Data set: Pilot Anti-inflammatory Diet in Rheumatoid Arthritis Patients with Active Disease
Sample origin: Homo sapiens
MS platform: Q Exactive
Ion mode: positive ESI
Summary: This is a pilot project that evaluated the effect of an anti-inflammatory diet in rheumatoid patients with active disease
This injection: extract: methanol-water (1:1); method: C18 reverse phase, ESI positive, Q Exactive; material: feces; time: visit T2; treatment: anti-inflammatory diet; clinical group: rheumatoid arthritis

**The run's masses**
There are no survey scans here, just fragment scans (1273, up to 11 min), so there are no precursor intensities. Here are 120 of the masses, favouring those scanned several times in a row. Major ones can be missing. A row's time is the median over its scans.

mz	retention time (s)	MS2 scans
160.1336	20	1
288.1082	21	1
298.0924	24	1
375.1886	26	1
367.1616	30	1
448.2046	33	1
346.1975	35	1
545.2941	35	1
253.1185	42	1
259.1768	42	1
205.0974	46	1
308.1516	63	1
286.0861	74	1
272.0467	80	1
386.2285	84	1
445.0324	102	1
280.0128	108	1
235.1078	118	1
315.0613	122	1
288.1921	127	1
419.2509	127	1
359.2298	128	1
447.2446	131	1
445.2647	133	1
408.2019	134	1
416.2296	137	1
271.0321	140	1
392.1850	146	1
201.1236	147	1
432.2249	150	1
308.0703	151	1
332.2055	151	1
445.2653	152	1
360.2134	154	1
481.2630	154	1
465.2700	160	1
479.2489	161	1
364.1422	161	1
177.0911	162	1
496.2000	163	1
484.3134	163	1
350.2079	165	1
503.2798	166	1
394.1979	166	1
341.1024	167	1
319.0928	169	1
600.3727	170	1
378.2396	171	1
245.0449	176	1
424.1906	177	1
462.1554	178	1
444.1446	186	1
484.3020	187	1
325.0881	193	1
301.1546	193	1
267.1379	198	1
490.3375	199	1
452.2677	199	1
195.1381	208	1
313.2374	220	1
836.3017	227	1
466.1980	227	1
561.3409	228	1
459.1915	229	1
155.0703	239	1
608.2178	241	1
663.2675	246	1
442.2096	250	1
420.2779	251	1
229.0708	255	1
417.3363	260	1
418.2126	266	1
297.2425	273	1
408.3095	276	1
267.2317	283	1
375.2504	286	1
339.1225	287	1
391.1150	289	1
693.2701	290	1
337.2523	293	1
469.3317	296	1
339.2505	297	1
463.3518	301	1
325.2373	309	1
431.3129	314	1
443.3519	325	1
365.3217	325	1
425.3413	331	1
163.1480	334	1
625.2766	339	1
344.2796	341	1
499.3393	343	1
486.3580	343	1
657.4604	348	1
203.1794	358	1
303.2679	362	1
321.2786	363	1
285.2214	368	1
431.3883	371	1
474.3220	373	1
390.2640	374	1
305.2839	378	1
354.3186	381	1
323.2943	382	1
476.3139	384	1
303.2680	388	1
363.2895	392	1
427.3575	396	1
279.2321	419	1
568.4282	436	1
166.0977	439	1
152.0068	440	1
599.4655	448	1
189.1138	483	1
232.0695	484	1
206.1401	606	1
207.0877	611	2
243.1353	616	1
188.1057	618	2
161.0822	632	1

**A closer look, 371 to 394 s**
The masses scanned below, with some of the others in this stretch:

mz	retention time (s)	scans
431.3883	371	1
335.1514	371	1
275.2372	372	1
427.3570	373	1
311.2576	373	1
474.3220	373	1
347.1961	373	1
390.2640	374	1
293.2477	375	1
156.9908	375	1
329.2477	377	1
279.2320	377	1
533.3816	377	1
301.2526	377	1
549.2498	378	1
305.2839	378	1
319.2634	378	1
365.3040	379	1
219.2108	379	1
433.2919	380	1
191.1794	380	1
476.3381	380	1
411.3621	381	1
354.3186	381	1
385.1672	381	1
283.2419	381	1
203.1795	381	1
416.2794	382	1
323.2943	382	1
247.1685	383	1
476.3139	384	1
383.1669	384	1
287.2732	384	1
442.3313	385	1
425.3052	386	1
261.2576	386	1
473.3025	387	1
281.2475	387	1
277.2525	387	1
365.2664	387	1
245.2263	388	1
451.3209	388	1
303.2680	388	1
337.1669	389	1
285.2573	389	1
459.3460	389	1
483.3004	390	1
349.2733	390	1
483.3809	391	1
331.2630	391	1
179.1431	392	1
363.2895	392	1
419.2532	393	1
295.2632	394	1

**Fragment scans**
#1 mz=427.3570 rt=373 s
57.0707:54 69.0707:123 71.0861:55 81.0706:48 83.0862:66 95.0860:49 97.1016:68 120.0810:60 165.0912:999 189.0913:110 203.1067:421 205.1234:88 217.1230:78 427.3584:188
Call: C29H47O2+; most likely C29H46O2 as [M+H]+. No structure assigned. Likely class: Prenol lipids.
Candidates for C29H46O2 [M+H]+, with the chance of each: 0.49 CC(C)=CCCC(C)=CCCC(C)CCCC1(C)CCc2c(C)c(O)c(C)c(C)c2O1 | 0.51 none of these
Peak formulas, by exact mass: 427.3584: C29H47O2+ (precursor) | 217.1230: C14H17O2+ | 205.1234: C13H17O2+ | 203.1067: C13H15O2+ | 189.0913: C12H13O2+ | 165.0912: C10H13O2+ | 97.1016: C7H13+ | 95.0860: C7H11+ | 83.0862: C6H11+ | 81.0706: C6H9+ | 71.0861: C5H11+ | 69.0707: C5H9+ | 57.0707: C4H9+

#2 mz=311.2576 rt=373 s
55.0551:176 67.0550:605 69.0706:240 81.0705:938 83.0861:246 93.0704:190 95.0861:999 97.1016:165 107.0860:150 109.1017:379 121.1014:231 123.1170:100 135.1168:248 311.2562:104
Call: Composition C19H35O3+; not identified further. Likely class: Fatty Acyls.
Peak formulas, by exact mass: 311.2562: C19H35O3+ (precursor) | 135.1168: C10H15+ | 123.1170: C9H15+ | 121.1014: C9H13+ | 109.1017: C8H13+ | 107.0860: C8H11+ | 97.1016: C7H13+ | 95.0861: C7H11+ | 93.0704: C7H9+ | 83.0861: C6H11+ | 81.0705: C6H9+ | 69.0706: C5H9+ | 67.0550: C5H7+ | 55.0551: C4H7+

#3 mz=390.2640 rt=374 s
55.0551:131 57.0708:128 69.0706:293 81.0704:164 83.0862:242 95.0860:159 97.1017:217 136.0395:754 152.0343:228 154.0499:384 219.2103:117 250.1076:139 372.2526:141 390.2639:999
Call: Composition C23H36NO4+; not identified further. Likely class: Benzene and substituted derivatives.
Peak formulas, by exact mass: 390.2639: C23H36NO4+ (precursor) | 250.1076: C13H16NO4+ | 219.2103: C16H27+ | 154.0499: C7H8NO3+ | 152.0343: C7H6NO3+ | 136.0395: C7H6NO2+ | 97.1017: C7H13+ | 95.0860: C7H11+ | 83.0862: C6H11+ | 81.0704: C6H9+ | 69.0706: C5H9+ | 57.0708: C4H9+ | 55.0551: C4H7+

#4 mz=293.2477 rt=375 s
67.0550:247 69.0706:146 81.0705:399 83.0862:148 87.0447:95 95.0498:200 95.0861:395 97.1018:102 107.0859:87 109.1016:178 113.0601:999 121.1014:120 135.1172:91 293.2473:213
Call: Composition C19H33O2+; not identified further.
Candidates for C19H32O2 [M+H]+, with the chance of each: 0.08 1-hydroxynonadeca-2,5,10-trien-4-one, CCCCCCCCC=CCCCC=CC(=O)C=CCO | 0.92 none of these
Peak formulas, by exact mass: 293.2473: C19H33O2+ (precursor) | 135.1172: C10H15+ | 121.1014: C9H13+ | 113.0601: C6H9O2+ | 109.1016: C8H13+ | 107.0859: C8H11+ | 97.1018: C7H13+ | 95.0861: C7H11+ | 95.0498: C6H7O+ | 87.0447: C4H7O2+ | 83.0862: C6H11+ | 81.0705: C6H9+ | 69.0706: C5H9+ | 67.0550: C5H7+

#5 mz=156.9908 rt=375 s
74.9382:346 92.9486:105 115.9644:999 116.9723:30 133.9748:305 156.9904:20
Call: Likely inorganic or metal-containing ion.

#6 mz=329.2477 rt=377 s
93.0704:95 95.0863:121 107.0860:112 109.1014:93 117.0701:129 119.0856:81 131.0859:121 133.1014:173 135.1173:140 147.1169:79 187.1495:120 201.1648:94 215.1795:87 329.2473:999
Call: Tentative: FA 22:6 (C22H32O2, [M+H]+).
Peak formulas, by exact mass: 329.2473: C22H33O2+ (precursor) | 215.1795: C16H23+ | 201.1648: C15H21+ | 187.1495: C14H19+ | 147.1169: C11H15+ | 135.1173: C10H15+ | 133.1014: C10H13+ | 131.0859: C10H11+ | 119.0856: C9H11+ | 117.0701: C9H9+ | 109.1014: C8H13+ | 107.0860: C8H11+ | 95.0863: C7H11+ | 93.0704: C7H9+

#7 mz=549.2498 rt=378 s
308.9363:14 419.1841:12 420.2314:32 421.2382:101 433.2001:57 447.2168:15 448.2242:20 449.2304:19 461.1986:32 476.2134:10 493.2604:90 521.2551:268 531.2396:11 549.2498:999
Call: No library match. Tentative formulas, best first: C27H42NaO8S+, score 0.26. Mass differences fit CO to 521.2551.

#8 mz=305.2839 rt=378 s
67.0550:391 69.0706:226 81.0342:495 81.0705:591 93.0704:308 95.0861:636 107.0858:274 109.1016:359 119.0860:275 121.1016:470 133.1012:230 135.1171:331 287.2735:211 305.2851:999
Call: Composition C21H37O+; not identified further.
Peak formulas, by exact mass: 305.2851: C21H37O+ (precursor) | 287.2735: C21H35+ (loss of H2O) | 135.1171: C10H15+ | 133.1012: C10H13+ | 121.1016: C9H13+ | 119.0860: C9H11+ | 109.1016: C8H13+ | 107.0858: C8H11+ | 95.0861: C7H11+ | 93.0704: C7H9+ | 81.0705: C6H9+ | 81.0342: C5H5O+ | 69.0706: C5H9+ | 67.0550: C5H7+

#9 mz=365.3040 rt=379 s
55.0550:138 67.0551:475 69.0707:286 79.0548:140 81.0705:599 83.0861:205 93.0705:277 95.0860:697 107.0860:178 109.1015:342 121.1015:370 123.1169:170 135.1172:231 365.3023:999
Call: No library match. Formula: undetermined. Low-mass fragments fit 135.1172 C10H15+, 123.1169 C9H15+, 121.1015 C9H13+, 109.1015 C8H13+, 107.0860 C8H11+, 95.0860 C7H11+, 93.0705 C7H9+, 83.0861 C6H11+, 81.0705 C6H9+, 79.0548 C6H7+.

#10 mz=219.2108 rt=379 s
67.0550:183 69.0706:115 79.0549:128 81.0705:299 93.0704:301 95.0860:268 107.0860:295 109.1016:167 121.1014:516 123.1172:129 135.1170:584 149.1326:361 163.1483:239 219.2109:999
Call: Composition C16H27+; not identified further.
Peak formulas, by exact mass: 219.2109: C16H27+ (precursor) | 163.1483: C12H19+ (loss of C4H8) | 149.1326: C11H17+ (loss of C5H10) | 135.1170: C10H15+ (loss of C6H12) | 123.1172: C9H15+ (loss of C7H12) | 121.1014: C9H13+ (loss of C7H14) | 109.1016: C8H13+ | 107.0860: C8H11+ | 95.0860: C7H11+ | 93.0704: C7H9+ | 81.0705: C6H9+ | 79.0549: C6H7+ | 69.0706: C5H9+ | 67.0550: C5H7+

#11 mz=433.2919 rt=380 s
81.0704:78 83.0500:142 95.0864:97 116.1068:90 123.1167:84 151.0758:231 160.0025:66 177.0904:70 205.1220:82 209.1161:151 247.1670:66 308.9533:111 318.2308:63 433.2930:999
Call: Tentative composition C24H42NaO5+. Another ion of the same compound would help confirm this.
Peak formulas, by exact mass: 433.2930: C24H42NaO5+ (precursor) | 247.1670: C14H24NaO2+ | 209.1161: C10H18NaO3+ | 205.1220: C13H17O2+ | 151.0758: C9H11O2+ | 123.1167: C9H15+ | 95.0864: C7H11+ | 83.0500: C5H7O+ | 81.0704: C6H9+

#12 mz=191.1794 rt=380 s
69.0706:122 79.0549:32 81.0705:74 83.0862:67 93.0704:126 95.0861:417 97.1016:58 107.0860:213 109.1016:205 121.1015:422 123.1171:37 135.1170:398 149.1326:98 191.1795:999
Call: Composition C14H23+; not identified further.
Peak formulas, by exact mass: 191.1795: C14H23+ (precursor) | 149.1326: C11H17+ (loss of C3H6) | 135.1170: C10H15+ (loss of C4H8) | 123.1171: C9H15+ (loss of C5H8) | 121.1015: C9H13+ (loss of C5H10) | 109.1016: C8H13+ (loss of C6H10) | 107.0860: C8H11+ (loss of C6H12) | 97.1016: C7H13+ (loss of C7H10) | 95.0861: C7H11+ (loss of C7H12) | 93.0704: C7H9+ (loss of C7H14) | 83.0862: C6H11+ | 81.0705: C6H9+ | 79.0549: C6H7+ | 69.0706: C5H9+

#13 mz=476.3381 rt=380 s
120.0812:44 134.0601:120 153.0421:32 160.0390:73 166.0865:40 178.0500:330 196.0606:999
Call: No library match. Tentative formulas, best first: C28H46NO5+, score 0.71. Assuming C28H46NO5+: fragment formulas: 196.0606 C9H10NO4+, 178.0500 C9H8NO3+, 166.0865 C9H12NO2+, 160.0390 C9H6NO2+, 134.0601 C8H8NO+, 120.0812 C8H10N+.

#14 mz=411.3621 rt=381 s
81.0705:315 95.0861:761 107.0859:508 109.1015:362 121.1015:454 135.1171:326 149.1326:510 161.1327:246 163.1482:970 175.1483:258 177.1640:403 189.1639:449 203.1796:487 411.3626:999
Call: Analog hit: Katonic acid methyl ester | COC(=O)C1(C)CCC2(C)CCC3(C)C(=CCC4C5(C)CCC(O)C(C)(C)C5CCC43C)C2C1 | [M+H-H2O]+ | delta -42.0106 | -C2H2O. (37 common, 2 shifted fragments) That gives C29H47O+. Treat the relationship as a lead only.
Peak formulas, by exact mass: 411.3626: C29H47O+ (precursor) | 203.1796: C15H23+ | 189.1639: C14H21+ | 177.1640: C13H21+ | 175.1483: C13H19+ | 163.1482: C12H19+ | 161.1327: C12H17+ | 149.1326: C11H17+ | 135.1171: C10H15+ | 121.1015: C9H13+ | 109.1015: C8H13+ | 107.0859: C8H11+ | 95.0861: C7H11+ | 81.0705: C6H9+

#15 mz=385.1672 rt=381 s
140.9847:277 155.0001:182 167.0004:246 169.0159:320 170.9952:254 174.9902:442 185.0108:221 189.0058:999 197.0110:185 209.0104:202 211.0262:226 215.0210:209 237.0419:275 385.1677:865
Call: Reads as nickel adduct ion (NiC14H35N2O4S+).

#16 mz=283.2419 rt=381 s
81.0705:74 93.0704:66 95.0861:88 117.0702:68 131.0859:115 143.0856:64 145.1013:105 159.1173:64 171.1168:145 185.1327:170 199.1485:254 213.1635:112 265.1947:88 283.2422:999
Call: Composition C21H31+; not identified further.
Peak formulas, by exact mass: 283.2422: C21H31+ (precursor) | 213.1635: C16H21+ (loss of C5H10) | 199.1485: C15H19+ (loss of C6H12) | 185.1327: C14H17+ (loss of C7H14) | 171.1168: C13H15+ | 159.1173: C12H15+ | 145.1013: C11H13+ | 143.0856: C11H11+ | 131.0859: C10H11+ | 117.0702: C9H9+ | 95.0861: C7H11+ | 93.0704: C7H9+ | 81.0705: C6H9+

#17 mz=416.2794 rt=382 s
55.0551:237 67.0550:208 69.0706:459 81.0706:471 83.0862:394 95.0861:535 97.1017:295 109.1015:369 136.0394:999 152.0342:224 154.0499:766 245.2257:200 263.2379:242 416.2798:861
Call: C25H38NO4+; most likely C25H37NO4 as [M+H]+. No structure assigned.
Peak formulas, by exact mass: 416.2798: C25H38NO4+ (precursor) | 263.2379: C18H31O+ | 154.0499: C7H8NO3+ | 152.0342: C7H6NO3+ | 136.0394: C7H6NO2+ | 109.1015: C8H13+ | 97.1017: C7H13+ | 95.0861: C7H11+ | 83.0862: C6H11+ | 81.0706: C6H9+ | 69.0706: C5H9+ | 67.0550: C5H7+ | 55.0551: C4H7+

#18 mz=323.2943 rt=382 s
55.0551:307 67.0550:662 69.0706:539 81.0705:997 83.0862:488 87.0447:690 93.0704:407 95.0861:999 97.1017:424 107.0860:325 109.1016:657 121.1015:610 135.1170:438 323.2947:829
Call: Composition C21H39O2+; not identified further. Likely class: Fatty Acyls.
Peak formulas, by exact mass: 323.2947: C21H39O2+ (precursor) | 135.1170: C10H15+ | 121.1015: C9H13+ | 109.1016: C8H13+ | 107.0860: C8H11+ | 97.1017: C7H13+ | 95.0861: C7H11+ | 93.0704: C7H9+ | 87.0447: C4H7O2+ | 83.0862: C6H11+ | 81.0705: C6H9+ | 69.0706: C5H9+ | 67.0550: C5H7+ | 55.0551: C4H7+

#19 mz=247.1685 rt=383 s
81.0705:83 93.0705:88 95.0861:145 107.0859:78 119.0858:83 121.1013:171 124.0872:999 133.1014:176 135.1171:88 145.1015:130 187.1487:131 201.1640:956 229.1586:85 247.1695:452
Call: Possibly a dimer of the ion at 124.0872. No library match. Formula: undetermined. Mass differences fit CH2O2 to 201.1640, C2H4O2 to 187.1487. Low-mass fragments fit 145.1015 C11H13+, 135.1171 C10H15+, 133.1014 C10H13+, 124.0872 C6H10N3+, 121.1013 C9H13+, 119.0858 C9H11+, 107.0859 C8H11+, 95.0861 C7H11+, 93.0705 C7H9+, 81.0705 C6H9+.

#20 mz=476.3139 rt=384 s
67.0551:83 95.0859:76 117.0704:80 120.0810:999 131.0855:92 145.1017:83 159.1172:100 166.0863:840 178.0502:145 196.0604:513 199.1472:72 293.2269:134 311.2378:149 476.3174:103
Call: A weak lead: FA 22:6 amide of phenylalanine, C31H41NO3, [M+H]+.
Peak formulas, by exact mass: 476.3174: C31H42NO3+ (precursor) | 311.2378: C22H31O+ | 293.2269: C22H29+ | 178.0502: C9H8NO3+ | 166.0863: C9H12NO2+ | 159.1172: C12H15+ | 145.1017: C11H13+ | 131.0855: C10H11+ | 120.0810: C8H10N+ | 117.0704: C9H9+ | 95.0859: C7H11+ | 67.0551: C5H7+

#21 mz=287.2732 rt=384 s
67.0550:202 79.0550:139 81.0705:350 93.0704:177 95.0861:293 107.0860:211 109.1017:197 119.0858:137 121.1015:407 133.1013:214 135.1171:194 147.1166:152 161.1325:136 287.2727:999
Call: Composition C21H35+; not identified further.
Peak formulas, by exact mass: 287.2727: C21H35+ (precursor) | 161.1325: C12H17+ | 147.1166: C11H15+ | 135.1171: C10H15+ | 133.1013: C10H13+ | 121.1015: C9H13+ | 119.0858: C9H11+ | 109.1017: C8H13+ | 107.0860: C8H11+ | 95.0861: C7H11+ | 93.0704: C7H9+ | 81.0705: C6H9+ | 79.0550: C6H7+ | 67.0550: C5H7+

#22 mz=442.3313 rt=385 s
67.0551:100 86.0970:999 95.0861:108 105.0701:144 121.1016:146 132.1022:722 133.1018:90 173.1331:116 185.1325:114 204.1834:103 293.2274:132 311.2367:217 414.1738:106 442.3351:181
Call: A weak lead: FA 22:6 amide of leucine, C28H43NO3, [M+H]+.
Peak formulas, by exact mass: 442.3351: C28H44NO3+ (precursor) | 311.2367: C22H31O+ | 293.2274: C22H29+ | 185.1325: C14H17+ | 173.1331: C13H17+ | 133.1018: C10H13+ | 132.1022: C6H14NO2+ | 121.1016: C9H13+ | 105.0701: C8H9+ | 95.0861: C7H11+ | 86.0970: C5H12N+ | 67.0551: C5H7+

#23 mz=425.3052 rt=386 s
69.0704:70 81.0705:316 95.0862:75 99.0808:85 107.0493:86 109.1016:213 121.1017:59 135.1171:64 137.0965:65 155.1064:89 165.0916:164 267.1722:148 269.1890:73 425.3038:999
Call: Composition C28H41O3+; not identified further. Likely class: Steroids and steroid derivatives.
Candidates for C28H40O3 [M+H]+, with the chance of each: 0.09 CC1=C(C)C(=O)OC(C(C)C2CCC3C4CCC5CC=CC(=O)C5(C)C4CCC23C)C1 | 0.08 CC1CC(C(C)C2CCC3C4CCC5=CC(=O)C=CC5(C)C4CCC23C)OC(=O)C1C | 0.05 CC(C=CC(C)C1CCC2C3CCC4=CC(=O)C=CC4(C)C3CCC12C)C(C)C(=O)O | 0.78 none of these
Peak formulas, by exact mass: 425.3038: C28H41O3+ (precursor) | 165.0916: C10H13O2+ | 155.1064: C9H15O2+ | 137.0965: C9H13O+ | 135.1171: C10H15+ | 121.1017: C9H13+ | 109.1016: C8H13+ | 107.0493: C7H7O+ | 99.0808: C6H11O+ | 95.0862: C7H11+ | 81.0705: C6H9+ | 69.0704: C5H9+

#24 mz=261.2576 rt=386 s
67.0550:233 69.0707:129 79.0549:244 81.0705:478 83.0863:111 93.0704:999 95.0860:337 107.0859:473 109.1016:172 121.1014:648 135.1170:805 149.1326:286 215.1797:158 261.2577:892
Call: Composition C19H33+; not identified further.
Peak formulas, by exact mass: 261.2577: C19H33+ (precursor) | 149.1326: C11H17+ | 135.1170: C10H15+ | 121.1014: C9H13+ | 109.1016: C8H13+ | 107.0859: C8H11+ | 95.0860: C7H11+ | 93.0704: C7H9+ | 83.0863: C6H11+ | 81.0705: C6H9+ | 79.0549: C6H7+ | 69.0707: C5H9+ | 67.0550: C5H7+

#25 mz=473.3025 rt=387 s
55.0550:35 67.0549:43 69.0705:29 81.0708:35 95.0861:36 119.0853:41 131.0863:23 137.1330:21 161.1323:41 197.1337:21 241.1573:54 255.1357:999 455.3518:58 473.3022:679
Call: Composition C30H42NaO3+; not identified further. Another ion of the same compound would help confirm this.
Peak formulas, by exact mass: 473.3022: C30H42NaO3+ (precursor) | 255.1357: C15H20NaO2+ | 241.1573: C15H22NaO+ | 161.1323: C12H17+ | 119.0853: C9H11+ | 67.0549: C5H7+

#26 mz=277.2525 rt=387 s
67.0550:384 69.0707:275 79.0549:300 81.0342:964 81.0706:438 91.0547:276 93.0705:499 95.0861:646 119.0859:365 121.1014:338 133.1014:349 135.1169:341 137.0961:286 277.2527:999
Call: Composition C19H33O+; not identified further.
Peak formulas, by exact mass: 277.2527: C19H33O+ (precursor) | 137.0961: C9H13O+ | 135.1169: C10H15+ | 133.1014: C10H13+ | 121.1014: C9H13+ | 119.0859: C9H11+ | 95.0861: C7H11+ | 93.0705: C7H9+ | 91.0547: C7H7+ | 81.0706: C6H9+ | 81.0342: C5H5O+ | 79.0549: C6H7+ | 69.0707: C5H9+ | 67.0550: C5H7+

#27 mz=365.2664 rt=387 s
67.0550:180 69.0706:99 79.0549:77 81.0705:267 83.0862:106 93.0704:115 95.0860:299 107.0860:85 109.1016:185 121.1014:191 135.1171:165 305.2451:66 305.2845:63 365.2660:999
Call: C20H38NaO4+; most likely C20H38O4 as [M+Na]+. No structure assigned. Likely class: Fatty Acyls.
Candidates for C20H38O4 [M+Na]+, with the chance of each: 0.14 12-acetyloxyoctadecanoic acid, CCCCCCC(CCCCCCCCCCC(=O)O)OC(C)=O | 0.08 9-acetyloxyoctadecanoic acid, CCCCCCCCCC(CCCCCCCC(=O)O)OC(C)=O | 0.05 8-acetyloxyoctadecanoic acid, CCCCCCCCCCC(CCCCCCC(=O)O)OC(C)=O | 0.05 10-acetyloxyoctadecanoic acid, CCCCCCCCC(CCCCCCCCC(=O)O)OC(C)=O | 0.68 none of these
Peak formulas, by exact mass: 365.2660: C20H38NaO4+ (precursor) | 305.2451: C18H34NaO2+ (loss of C2H4O2) | 135.1171: C10H15+ | 121.1014: C9H13+ | 109.1016: C8H13+ | 107.0860: C8H11+ | 95.0860: C7H11+ | 93.0704: C7H9+ | 83.0862: C6H11+ | 81.0705: C6H9+ | 79.0549: C6H7+ | 69.0706: C5H9+ | 67.0550: C5H7+

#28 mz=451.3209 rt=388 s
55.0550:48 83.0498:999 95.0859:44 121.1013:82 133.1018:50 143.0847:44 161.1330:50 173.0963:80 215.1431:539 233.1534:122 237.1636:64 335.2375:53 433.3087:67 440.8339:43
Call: Composition C30H43O3+; not identified further.
Peak formulas, by exact mass: 335.2375: C24H31O+ | 237.1636: C18H21+ | 233.1534: C15H21O2+ | 215.1431: C15H19O+ | 173.0963: C12H13O+ | 161.1330: C12H17+ | 133.1018: C10H13+ | 121.1013: C9H13+ | 95.0859: C7H11+ | 83.0498: C5H7O+ | 55.0550: C4H7+

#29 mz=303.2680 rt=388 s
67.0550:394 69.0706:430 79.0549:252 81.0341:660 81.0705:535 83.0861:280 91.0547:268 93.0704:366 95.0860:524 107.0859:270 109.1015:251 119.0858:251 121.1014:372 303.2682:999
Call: Composition C21H35O+; not identified further.
Peak formulas, by exact mass: 303.2682: C21H35O+ (precursor) | 121.1014: C9H13+ | 119.0858: C9H11+ | 109.1015: C8H13+ | 107.0859: C8H11+ | 95.0860: C7H11+ | 93.0704: C7H9+ | 91.0547: C7H7+ | 83.0861: C6H11+ | 81.0705: C6H9+ | 81.0341: C5H5O+ | 79.0549: C6H7+ | 69.0706: C5H9+ | 67.0550: C5H7+

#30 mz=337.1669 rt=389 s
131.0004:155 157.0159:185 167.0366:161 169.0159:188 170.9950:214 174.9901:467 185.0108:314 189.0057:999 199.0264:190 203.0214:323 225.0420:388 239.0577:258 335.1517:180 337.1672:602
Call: Likely metal adduct ion.

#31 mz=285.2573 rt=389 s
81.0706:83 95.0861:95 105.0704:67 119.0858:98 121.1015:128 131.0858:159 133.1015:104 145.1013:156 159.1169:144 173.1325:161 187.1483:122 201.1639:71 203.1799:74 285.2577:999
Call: Composition C21H33+; not identified further.
Peak formulas, by exact mass: 285.2577: C21H33+ (precursor) | 203.1799: C15H23+ (loss of C6H10) | 201.1639: C15H21+ (loss of C6H12) | 187.1483: C14H19+ (loss of C7H14) | 173.1325: C13H17+ | 159.1169: C12H15+ | 145.1013: C11H13+ | 133.1015: C10H13+ | 131.0858: C10H11+ | 121.1015: C9H13+ | 119.0858: C9H11+ | 105.0704: C8H9+ | 95.0861: C7H11+ | 81.0706: C6H9+

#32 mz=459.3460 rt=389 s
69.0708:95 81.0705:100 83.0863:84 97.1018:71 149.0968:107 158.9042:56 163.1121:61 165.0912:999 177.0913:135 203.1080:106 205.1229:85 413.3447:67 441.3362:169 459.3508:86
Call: C29H47O4+; most likely C29H46O4 as [M+H]+. No structure assigned. Likely class: Prenol lipids.
Candidates for C29H46O4 [M+H]+, with the chance of each: 0.09 CC(=CCCC(C)CCCC(C)CCCC1(C)CCc2c(C)c(O)c(C)c(C)c2O1)C(=O)O (in silico) | 0.07 Cc1c(C)c2c(c(C=O)c1O)CCC(C)(C(=O)CCC(C)CCCC(C)CCCC(C)C)O2 | 0.04 Cc1c(C)c2c(c(C)c1OCCCCC(=O)O)CCC(C)(C=CCC(C)CCCC(C)C)O2 | 0.80 none of these
Peak formulas, by exact mass: 459.3508: C29H47O4+ (precursor) | 441.3362: C29H45O3+ (loss of H2O) | 205.1229: C13H17O2+ | 203.1080: C13H15O2+ | 177.0913: C11H13O2+ | 165.0912: C10H13O2+ | 163.1121: C11H15O+ | 149.0968: C10H13O+ | 97.1018: C7H13+ | 83.0863: C6H11+ | 81.0705: C6H9+ | 69.0708: C5H9+

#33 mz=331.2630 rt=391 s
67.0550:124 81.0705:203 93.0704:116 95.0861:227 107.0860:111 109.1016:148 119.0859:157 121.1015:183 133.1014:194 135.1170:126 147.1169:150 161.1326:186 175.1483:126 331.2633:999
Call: A weak lead: FA 22:4;O, C22H36O3, [M+H-H2O]+.
Peak formulas, by exact mass: 331.2633: C22H35O2+ (precursor) | 175.1483: C13H19+ | 161.1326: C12H17+ | 147.1169: C11H15+ | 135.1170: C10H15+ | 133.1014: C10H13+ | 121.1015: C9H13+ | 119.0859: C9H11+ | 109.1016: C8H13+ | 107.0860: C8H11+ | 95.0861: C7H11+ | 93.0704: C7H9+ | 81.0705: C6H9+ | 67.0550: C5H7+

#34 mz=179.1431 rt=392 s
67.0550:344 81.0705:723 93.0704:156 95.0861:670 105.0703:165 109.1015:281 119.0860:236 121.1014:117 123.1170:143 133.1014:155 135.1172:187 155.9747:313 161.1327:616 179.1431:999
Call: Composition C12H19O+; not identified further.
Peak formulas, by exact mass: 179.1431: C12H19O+ (precursor) | 161.1327: C12H17+ (loss of H2O) | 135.1172: C10H15+ (loss of C2H4O) | 133.1014: C10H13+ (loss of C2H6O) | 123.1170: C9H15+ (loss of C3H4O) | 121.1014: C9H13+ (loss of C3H6O) | 119.0860: C9H11+ (loss of C3H8O) | 109.1015: C8H13+ (loss of C4H6O) | 105.0703: C8H9+ (loss of C4H10O) | 95.0861: C7H11+ (loss of C5H8O) | 93.0704: C7H9+ (loss of C5H10O) | 81.0705: C6H9+ (loss of C6H10O) | 67.0550: C5H7+

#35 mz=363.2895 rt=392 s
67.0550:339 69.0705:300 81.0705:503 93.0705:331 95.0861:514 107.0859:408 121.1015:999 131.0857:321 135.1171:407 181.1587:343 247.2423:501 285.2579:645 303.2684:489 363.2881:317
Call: Composition C23H39O3+; not identified further.
Peak formulas, by exact mass: 363.2881: C23H39O3+ (precursor) | 303.2684: C21H35O+ (loss of C2H4O2) | 285.2579: C21H33+ (loss of C2H6O3) | 247.2423: C18H31+ | 181.1587: C12H21O+ | 135.1171: C10H15+ | 131.0857: C10H11+ | 121.1015: C9H13+ | 107.0859: C8H11+ | 95.0861: C7H11+ | 93.0705: C7H9+ | 81.0705: C6H9+ | 69.0705: C5H9+ | 67.0550: C5H7+

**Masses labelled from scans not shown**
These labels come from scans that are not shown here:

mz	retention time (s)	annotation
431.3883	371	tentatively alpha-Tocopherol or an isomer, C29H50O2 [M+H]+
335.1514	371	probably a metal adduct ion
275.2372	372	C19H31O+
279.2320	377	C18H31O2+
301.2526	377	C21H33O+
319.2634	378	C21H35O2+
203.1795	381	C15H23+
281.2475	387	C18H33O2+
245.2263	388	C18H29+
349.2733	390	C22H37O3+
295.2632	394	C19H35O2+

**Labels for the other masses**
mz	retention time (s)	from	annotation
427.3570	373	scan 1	probably C29H46O2 [M+H]+
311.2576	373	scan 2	C19H35O3+
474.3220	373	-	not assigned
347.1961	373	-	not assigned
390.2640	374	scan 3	C23H36NO4+
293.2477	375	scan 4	C19H33O2+
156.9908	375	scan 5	probably an inorganic or metal-containing ion
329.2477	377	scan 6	tentatively FA 22:6 or an isomer, C22H32O2 [M+H]+
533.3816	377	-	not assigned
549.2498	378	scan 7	not assigned
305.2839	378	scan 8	C21H37O+
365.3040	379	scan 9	not assigned
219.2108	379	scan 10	C16H27+
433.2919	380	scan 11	tentatively C24H42NaO5+
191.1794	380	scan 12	C14H23+
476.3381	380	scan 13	not assigned
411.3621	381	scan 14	C29H47O+
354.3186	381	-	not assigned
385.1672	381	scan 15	probably a nickel adduct ion
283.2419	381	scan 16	C21H31+
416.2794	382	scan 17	probably C25H37NO4 [M+H]+
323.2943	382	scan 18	C21H39O2+
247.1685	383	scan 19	not assigned
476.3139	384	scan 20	tentatively FA 22:6 amide of phenylalanine, C31H41NO3 [M+H]+
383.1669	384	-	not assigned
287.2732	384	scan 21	C21H35+
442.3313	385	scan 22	tentatively FA 22:6 amide of leucine, C28H43NO3 [M+H]+
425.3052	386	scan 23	C28H41O3+
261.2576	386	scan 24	C19H33+
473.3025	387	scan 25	probably C30H42NaO3+
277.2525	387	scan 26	C19H33O+
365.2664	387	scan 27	probably C20H38O4 [M+Na]+
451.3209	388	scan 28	C30H43O3+
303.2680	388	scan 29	C21H35O+
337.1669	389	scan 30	probably a metal adduct ion
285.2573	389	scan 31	C21H33+
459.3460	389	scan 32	probably C29H46O4 [M+H]+
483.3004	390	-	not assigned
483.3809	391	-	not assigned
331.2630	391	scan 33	tentatively FA 22:4;O, C22H36O3 [M+H-H2O]+
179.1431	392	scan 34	C12H19O+
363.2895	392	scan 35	C23H39O3+
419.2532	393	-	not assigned